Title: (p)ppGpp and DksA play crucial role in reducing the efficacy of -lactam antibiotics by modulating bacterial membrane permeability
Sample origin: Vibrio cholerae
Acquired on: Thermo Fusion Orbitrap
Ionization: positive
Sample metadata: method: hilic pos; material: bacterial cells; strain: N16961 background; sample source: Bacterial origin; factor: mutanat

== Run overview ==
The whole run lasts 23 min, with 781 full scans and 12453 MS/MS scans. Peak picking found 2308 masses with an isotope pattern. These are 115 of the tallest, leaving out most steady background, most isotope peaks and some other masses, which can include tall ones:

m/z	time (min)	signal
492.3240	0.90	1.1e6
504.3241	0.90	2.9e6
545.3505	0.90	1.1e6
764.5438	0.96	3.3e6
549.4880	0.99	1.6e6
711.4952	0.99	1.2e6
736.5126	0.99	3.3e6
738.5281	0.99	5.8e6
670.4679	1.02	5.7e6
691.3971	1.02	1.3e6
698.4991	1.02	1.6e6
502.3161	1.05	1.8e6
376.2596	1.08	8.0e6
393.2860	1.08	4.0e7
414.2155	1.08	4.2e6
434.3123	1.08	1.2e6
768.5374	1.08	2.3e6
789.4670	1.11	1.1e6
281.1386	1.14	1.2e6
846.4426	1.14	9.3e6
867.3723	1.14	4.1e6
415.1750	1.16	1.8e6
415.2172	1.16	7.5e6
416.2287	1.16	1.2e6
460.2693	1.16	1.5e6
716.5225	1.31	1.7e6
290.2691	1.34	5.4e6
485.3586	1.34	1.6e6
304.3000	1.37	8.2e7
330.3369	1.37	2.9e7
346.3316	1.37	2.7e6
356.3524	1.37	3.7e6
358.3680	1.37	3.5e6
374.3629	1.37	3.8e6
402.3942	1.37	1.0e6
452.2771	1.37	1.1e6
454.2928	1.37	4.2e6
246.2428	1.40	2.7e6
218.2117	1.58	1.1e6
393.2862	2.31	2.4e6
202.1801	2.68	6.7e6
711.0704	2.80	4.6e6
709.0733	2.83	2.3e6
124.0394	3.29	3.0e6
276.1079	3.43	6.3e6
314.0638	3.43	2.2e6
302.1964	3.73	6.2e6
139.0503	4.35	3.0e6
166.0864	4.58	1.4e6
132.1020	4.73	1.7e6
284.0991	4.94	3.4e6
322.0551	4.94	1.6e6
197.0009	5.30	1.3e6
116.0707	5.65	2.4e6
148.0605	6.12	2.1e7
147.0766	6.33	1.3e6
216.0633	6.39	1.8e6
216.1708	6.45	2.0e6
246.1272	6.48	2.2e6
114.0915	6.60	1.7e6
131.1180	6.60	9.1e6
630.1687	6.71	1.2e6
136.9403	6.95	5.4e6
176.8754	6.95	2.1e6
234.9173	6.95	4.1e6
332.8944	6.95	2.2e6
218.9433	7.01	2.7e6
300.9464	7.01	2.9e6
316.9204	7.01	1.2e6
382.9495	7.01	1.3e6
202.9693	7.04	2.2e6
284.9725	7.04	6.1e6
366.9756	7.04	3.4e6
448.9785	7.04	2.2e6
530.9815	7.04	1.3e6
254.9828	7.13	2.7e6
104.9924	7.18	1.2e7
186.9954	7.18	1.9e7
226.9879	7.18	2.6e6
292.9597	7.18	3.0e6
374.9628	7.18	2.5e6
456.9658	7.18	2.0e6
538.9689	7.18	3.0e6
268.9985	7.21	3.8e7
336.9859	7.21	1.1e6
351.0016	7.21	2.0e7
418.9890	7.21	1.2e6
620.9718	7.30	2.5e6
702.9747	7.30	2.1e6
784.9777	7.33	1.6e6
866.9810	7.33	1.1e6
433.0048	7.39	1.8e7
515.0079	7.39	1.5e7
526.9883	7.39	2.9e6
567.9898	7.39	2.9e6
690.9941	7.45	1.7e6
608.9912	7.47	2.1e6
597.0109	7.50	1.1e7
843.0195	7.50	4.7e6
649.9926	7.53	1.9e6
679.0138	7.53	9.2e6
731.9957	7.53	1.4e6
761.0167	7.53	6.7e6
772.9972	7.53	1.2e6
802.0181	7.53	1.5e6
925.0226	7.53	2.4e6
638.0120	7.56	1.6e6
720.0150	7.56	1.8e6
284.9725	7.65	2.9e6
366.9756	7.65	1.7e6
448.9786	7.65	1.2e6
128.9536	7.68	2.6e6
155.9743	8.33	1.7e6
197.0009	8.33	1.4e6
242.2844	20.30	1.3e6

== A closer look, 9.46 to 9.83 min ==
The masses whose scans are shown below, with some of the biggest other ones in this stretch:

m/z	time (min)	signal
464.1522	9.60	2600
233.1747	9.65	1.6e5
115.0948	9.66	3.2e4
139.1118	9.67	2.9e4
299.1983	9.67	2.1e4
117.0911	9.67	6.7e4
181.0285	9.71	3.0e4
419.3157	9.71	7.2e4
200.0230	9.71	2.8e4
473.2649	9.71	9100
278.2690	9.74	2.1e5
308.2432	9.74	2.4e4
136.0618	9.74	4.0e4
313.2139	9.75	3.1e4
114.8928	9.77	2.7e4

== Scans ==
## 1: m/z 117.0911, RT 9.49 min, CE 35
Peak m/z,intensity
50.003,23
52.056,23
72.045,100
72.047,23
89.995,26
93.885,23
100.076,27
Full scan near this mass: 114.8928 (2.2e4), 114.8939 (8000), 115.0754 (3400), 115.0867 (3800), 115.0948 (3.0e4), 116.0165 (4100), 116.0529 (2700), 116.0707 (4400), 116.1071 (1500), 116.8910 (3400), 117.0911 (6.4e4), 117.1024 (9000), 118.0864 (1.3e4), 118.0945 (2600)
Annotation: C6H13O2+; most likely C6H12O2 as [M+H]+. No structure assigned. Some main peaks are unassigned, so the spectrum may be mixed.

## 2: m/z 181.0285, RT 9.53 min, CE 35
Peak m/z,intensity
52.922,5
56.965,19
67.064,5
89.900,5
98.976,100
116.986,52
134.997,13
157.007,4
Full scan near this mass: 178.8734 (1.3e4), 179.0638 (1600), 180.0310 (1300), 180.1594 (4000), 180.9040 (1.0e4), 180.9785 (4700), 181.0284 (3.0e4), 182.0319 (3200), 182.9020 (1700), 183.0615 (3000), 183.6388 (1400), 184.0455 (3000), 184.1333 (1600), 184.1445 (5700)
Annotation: Likely inorganic or metal-containing ion.

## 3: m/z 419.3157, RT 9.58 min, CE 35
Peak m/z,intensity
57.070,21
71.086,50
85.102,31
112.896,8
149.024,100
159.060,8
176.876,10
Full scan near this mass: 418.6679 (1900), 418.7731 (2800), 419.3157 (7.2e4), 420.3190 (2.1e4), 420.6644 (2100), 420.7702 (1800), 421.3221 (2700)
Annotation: Tentative formulas, best first: C26H43O4+ 0.87. Assuming C26H43O4+: assigned product ions: 149.024 C8H5O3+, 85.102 C6H13+, 71.086 C5H11+, 57.070 C4H9+. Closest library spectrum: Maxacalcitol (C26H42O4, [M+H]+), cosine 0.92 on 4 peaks; too weak to name it.

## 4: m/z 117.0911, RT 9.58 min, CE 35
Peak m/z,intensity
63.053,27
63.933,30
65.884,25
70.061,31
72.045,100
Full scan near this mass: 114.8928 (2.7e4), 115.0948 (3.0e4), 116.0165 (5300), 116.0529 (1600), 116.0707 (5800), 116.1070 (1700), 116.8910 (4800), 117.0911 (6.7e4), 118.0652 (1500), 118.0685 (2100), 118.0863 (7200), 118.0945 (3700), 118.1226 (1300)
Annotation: Composition C6H13O2+; not identified further. Possibly formed in the source. Some main peaks are unassigned, so the spectrum may be mixed.

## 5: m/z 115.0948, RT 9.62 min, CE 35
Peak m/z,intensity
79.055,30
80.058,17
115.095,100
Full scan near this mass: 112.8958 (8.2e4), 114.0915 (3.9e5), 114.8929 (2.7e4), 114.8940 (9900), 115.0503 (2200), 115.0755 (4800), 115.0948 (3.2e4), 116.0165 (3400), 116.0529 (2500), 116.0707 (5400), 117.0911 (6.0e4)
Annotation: Composition C6H12NO+; not identified further. The selected precursor is its M+1 isotope peak. The spectrum may be mixed.

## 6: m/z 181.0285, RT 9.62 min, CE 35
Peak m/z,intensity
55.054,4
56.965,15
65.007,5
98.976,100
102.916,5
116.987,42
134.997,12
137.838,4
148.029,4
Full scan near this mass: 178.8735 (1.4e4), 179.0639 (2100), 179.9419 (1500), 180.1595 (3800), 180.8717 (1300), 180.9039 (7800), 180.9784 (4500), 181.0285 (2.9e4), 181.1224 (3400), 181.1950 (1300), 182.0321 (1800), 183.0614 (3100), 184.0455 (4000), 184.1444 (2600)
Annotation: Likely inorganic or metal-containing ion.

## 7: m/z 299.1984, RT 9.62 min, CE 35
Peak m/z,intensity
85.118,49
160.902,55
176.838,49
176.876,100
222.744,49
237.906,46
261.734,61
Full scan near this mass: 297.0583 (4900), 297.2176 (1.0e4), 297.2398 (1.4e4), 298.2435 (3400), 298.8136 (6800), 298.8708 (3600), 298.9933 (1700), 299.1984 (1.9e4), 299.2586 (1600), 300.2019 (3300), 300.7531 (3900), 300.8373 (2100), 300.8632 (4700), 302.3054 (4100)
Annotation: Composition C18H28NaO2+; not identified further. Another ion of the same compound would help confirm this. Some main peaks are unassigned, so the spectrum may be mixed.

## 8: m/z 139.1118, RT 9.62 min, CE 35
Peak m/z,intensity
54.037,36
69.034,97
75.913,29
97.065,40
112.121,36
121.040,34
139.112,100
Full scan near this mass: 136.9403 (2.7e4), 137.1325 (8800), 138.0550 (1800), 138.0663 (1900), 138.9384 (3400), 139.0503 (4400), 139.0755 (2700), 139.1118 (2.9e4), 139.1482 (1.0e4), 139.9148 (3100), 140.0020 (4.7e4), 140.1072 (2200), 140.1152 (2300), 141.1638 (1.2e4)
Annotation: Tentatively Isophorone, CC1=CC(=O)CC(C)(C)C1 or a related isomer (C9H14O, [M+H]+).
Annotated peaks: 69.034 = C4H5O+ (loss of C5H10); 97.065 = C6H9O+ (loss of C3H6); 139.112 = C9H15O+ (precursor)
Structure candidates for C9H14O [M+H]+, most likely first: Isophorone, CC1=CC(=O)CC(C)(C)C1, p=0.25; none of these, p=0.75

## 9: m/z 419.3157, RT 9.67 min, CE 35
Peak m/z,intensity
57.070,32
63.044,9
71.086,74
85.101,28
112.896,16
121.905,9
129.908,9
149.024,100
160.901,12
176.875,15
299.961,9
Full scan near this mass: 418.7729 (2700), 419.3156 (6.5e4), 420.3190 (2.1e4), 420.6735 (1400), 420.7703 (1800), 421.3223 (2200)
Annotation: Tentative formulas, best first: C26H43O4+ 0.79. Assuming C26H43O4+: peaks explained: 149.024 C8H5O3+, 85.101 C6H13+, 71.086 C5H11+, 63.044 C2H7O2+, 57.070 C4H9+. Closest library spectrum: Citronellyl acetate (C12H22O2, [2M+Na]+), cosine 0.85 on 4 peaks; too weak to name it.

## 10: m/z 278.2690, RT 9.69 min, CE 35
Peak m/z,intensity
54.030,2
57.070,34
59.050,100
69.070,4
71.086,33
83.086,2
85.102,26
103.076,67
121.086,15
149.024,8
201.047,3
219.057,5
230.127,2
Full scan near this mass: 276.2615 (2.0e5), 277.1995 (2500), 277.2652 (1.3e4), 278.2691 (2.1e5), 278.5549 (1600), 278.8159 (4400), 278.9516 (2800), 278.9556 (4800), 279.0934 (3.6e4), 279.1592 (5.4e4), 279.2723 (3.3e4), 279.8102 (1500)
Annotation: Tentatively 1-[2-(2-methoxyethoxy)ethoxy]decane, CCCCCCCCCCOCCOCCOC or a related isomer (C15H32O3, [M+NH4]+).
Annotated peaks: 57.070 = C4H9+; 59.050 = C3H7O+; 71.086 = C5H11+; 85.102 = C6H13+; 103.076 = C5H11O2+; 121.086 = C5H13O3+

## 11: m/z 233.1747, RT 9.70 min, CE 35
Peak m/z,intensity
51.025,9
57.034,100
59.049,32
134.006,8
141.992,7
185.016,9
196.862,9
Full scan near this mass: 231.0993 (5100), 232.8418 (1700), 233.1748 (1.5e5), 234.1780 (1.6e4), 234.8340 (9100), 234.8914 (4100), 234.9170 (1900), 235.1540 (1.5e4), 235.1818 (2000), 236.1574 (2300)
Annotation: Tentative composition C12H25O4+.
Annotated peaks: 57.034 = C3H5O+; 59.049 = C3H7O+
Structure candidates, most likely first: Tetrapropylene glycol, CC(O)COC(C)COC(C)COC(C)CO as [M+H-H2O]+, p=0.04; 3-[3-(3-prop-2-enoxypropoxy)propoxy]propan-1-ol, C=CCOCCCOCCCOCCCO as [M+H]+, p=0.03; CC=COC(C)COCC(C)OCC(C)O as [M+H]+ (in silico), p=0.03; none of these, p=0.90

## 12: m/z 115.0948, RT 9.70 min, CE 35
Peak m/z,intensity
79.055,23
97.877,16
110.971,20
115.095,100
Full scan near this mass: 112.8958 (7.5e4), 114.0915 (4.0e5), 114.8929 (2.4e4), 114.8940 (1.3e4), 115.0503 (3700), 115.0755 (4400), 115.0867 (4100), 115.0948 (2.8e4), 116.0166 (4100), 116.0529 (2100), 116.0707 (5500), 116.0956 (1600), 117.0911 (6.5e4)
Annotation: Composition C6H12NO+; not identified further. The selected precursor is its M+1 isotope peak. The spectrum may be mixed.

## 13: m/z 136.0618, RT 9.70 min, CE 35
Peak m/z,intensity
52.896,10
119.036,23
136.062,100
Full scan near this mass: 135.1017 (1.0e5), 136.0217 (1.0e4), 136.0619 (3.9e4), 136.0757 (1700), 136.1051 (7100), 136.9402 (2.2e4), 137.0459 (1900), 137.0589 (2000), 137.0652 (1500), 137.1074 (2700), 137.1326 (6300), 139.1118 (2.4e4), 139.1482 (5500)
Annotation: Composition C5H6N5+; not identified further. A better scan would help confirm this.
Annotated peaks: 119.036 = C5H3N4+ (loss of NH3); 136.062 = C5H6N5+ (precursor)

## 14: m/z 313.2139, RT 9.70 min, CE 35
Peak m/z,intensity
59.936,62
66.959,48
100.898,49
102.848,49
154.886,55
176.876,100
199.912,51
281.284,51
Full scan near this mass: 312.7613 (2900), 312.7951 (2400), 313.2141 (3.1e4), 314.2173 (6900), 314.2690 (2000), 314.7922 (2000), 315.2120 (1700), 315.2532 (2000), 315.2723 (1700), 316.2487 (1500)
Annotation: Composition C16H34KO3+; not identified further. Another ion of the same compound would help confirm this. Some main peaks are unassigned, so the spectrum may be mixed.

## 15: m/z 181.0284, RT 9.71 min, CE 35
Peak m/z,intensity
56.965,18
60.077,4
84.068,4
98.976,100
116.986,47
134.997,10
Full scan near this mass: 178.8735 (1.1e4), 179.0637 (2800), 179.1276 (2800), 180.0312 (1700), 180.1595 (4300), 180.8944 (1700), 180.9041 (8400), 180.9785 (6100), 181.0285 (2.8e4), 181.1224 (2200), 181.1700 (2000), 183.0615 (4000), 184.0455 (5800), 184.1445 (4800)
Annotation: Likely inorganic or metal-containing ion.

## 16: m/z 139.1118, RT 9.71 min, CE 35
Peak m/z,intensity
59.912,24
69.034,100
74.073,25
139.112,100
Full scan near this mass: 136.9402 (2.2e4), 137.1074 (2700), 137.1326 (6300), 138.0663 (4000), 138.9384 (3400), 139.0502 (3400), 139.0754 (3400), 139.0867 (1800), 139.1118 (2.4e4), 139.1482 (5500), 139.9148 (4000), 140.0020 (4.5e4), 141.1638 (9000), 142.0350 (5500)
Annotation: C9H15O+; most likely C9H14O as [M+H]+. No structure assigned.
Annotated peaks: 69.034 = C4H5O+ (loss of C5H10); 139.112 = C9H15O+ (precursor)
Structure candidates for C9H14O [M+H]+, most likely first: Isophorone, CC1=CC(=O)CC(C)(C)C1, p=0.34; none of these, p=0.66

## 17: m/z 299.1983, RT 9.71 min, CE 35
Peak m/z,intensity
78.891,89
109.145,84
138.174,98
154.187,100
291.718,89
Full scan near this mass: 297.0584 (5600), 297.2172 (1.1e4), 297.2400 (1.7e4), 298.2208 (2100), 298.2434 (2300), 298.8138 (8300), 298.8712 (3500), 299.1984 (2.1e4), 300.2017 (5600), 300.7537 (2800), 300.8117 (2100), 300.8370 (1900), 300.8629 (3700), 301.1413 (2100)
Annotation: Composition C15H32KO3+; not identified further. Another ion of the same compound would help confirm this. Some main peaks are unassigned, so the spectrum may be mixed.

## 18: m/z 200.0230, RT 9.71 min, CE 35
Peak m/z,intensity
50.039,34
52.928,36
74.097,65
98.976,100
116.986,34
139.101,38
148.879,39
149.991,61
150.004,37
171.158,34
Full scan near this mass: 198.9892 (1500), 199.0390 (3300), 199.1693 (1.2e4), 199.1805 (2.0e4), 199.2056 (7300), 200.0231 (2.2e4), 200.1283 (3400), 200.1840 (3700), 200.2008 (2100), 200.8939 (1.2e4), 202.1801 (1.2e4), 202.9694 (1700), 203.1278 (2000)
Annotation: Likely inorganic or metal-containing ion. A better scan would help confirm this.

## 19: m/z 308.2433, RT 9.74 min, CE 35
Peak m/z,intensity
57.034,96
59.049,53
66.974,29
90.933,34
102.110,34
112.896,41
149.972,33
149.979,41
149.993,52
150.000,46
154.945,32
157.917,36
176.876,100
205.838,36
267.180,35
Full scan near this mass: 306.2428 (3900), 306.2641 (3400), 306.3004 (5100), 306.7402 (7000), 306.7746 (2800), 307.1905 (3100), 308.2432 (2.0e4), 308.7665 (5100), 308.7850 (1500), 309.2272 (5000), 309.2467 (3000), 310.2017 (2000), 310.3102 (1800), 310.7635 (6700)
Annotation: Tentative composition C15H34NO5+. Another ion of the same compound would help confirm this. Some main peaks are unassigned, so the spectrum may be mixed.

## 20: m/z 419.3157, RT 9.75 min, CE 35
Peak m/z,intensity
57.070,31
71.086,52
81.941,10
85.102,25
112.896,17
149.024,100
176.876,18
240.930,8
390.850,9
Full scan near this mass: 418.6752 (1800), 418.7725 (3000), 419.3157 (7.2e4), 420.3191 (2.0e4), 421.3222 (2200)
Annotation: Tentative formulas, best first: C26H43O4+ 0.75. Assuming C26H43O4+: assigned product ions: 149.024 C8H5O3+, 85.102 C6H13+, 71.086 C5H11+, 57.070 C4H9+. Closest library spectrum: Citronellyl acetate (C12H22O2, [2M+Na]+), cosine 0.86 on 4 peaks; too weak to name it.

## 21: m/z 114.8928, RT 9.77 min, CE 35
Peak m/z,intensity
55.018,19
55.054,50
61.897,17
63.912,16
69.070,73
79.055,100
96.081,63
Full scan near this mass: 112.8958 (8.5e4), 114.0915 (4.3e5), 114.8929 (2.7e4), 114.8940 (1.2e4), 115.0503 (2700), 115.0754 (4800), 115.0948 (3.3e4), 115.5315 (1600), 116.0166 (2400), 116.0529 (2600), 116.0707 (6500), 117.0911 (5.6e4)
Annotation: No confident formula. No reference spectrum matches. The spectrum may be mixed.

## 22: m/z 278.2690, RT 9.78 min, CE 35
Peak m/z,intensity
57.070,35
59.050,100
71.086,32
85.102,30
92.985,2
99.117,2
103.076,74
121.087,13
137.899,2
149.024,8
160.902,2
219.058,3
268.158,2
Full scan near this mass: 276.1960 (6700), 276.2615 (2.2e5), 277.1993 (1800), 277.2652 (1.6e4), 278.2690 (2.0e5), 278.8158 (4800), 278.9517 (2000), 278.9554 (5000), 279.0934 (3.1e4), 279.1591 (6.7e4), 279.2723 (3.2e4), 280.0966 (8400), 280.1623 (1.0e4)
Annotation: Tentatively 1-[2-(2-methoxyethoxy)ethoxy]decane, CCCCCCCCCCOCCOCCOC or a related isomer (C15H32O3, [M+NH4]+). Class: Organooxygen compounds.
Annotated peaks: 57.070 = C4H9+; 59.050 = C3H7O+; 71.086 = C5H11+; 85.102 = C6H13+; 103.076 = C5H11O2+; 121.087 = C5H13O3+

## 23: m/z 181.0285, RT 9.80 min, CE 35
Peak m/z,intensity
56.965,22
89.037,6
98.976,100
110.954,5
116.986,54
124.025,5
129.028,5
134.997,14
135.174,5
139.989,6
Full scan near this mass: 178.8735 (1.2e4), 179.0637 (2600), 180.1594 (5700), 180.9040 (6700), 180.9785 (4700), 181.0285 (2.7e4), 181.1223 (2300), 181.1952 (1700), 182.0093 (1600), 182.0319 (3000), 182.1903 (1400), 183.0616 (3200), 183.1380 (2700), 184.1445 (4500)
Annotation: Likely inorganic or metal-containing ion.

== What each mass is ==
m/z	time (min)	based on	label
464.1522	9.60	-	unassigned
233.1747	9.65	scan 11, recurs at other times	tentatively C12H25O4+ (perhaps background, or a peak's tail)
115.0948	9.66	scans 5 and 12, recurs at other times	perhaps an isotope peak of C6H12NO+ (perhaps background, or a peak's tail)
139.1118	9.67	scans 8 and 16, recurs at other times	tentatively Isophorone or an isomer, C9H14O [M+H]+ (perhaps background, or a peak's tail)
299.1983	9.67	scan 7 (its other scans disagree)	probably C18H28NaO2+ (the spectrum may be mixed)
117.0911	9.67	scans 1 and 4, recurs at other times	probably C6H12O2 [M+H]+ (the spectrum may be mixed) (perhaps background, or a peak's tail)
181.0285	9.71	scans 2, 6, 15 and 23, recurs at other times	probably an inorganic or metal-containing ion (perhaps background, or a peak's tail)
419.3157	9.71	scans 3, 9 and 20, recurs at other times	unassigned (perhaps background, or a peak's tail)
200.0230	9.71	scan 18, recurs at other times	probably an inorganic or metal-containing ion (perhaps background, or a peak's tail)
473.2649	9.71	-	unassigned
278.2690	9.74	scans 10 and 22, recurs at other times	tentatively 1-[2-(2-methoxyethoxy)ethoxy]decane or an isomer, C15H32O3 [M+NH4]+, usually a lab contaminant (perhaps background, or a peak's tail)
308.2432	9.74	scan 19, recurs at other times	tentatively C15H34NO5+ (the spectrum may be mixed) (perhaps background, or a peak's tail)
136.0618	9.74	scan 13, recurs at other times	probably C5H6N5+ (perhaps background, or a peak's tail)
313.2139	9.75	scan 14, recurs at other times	probably C16H34KO3+ (the spectrum may be mixed) (perhaps background, or a peak's tail)
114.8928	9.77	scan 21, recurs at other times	unassigned (perhaps background, or a peak's tail)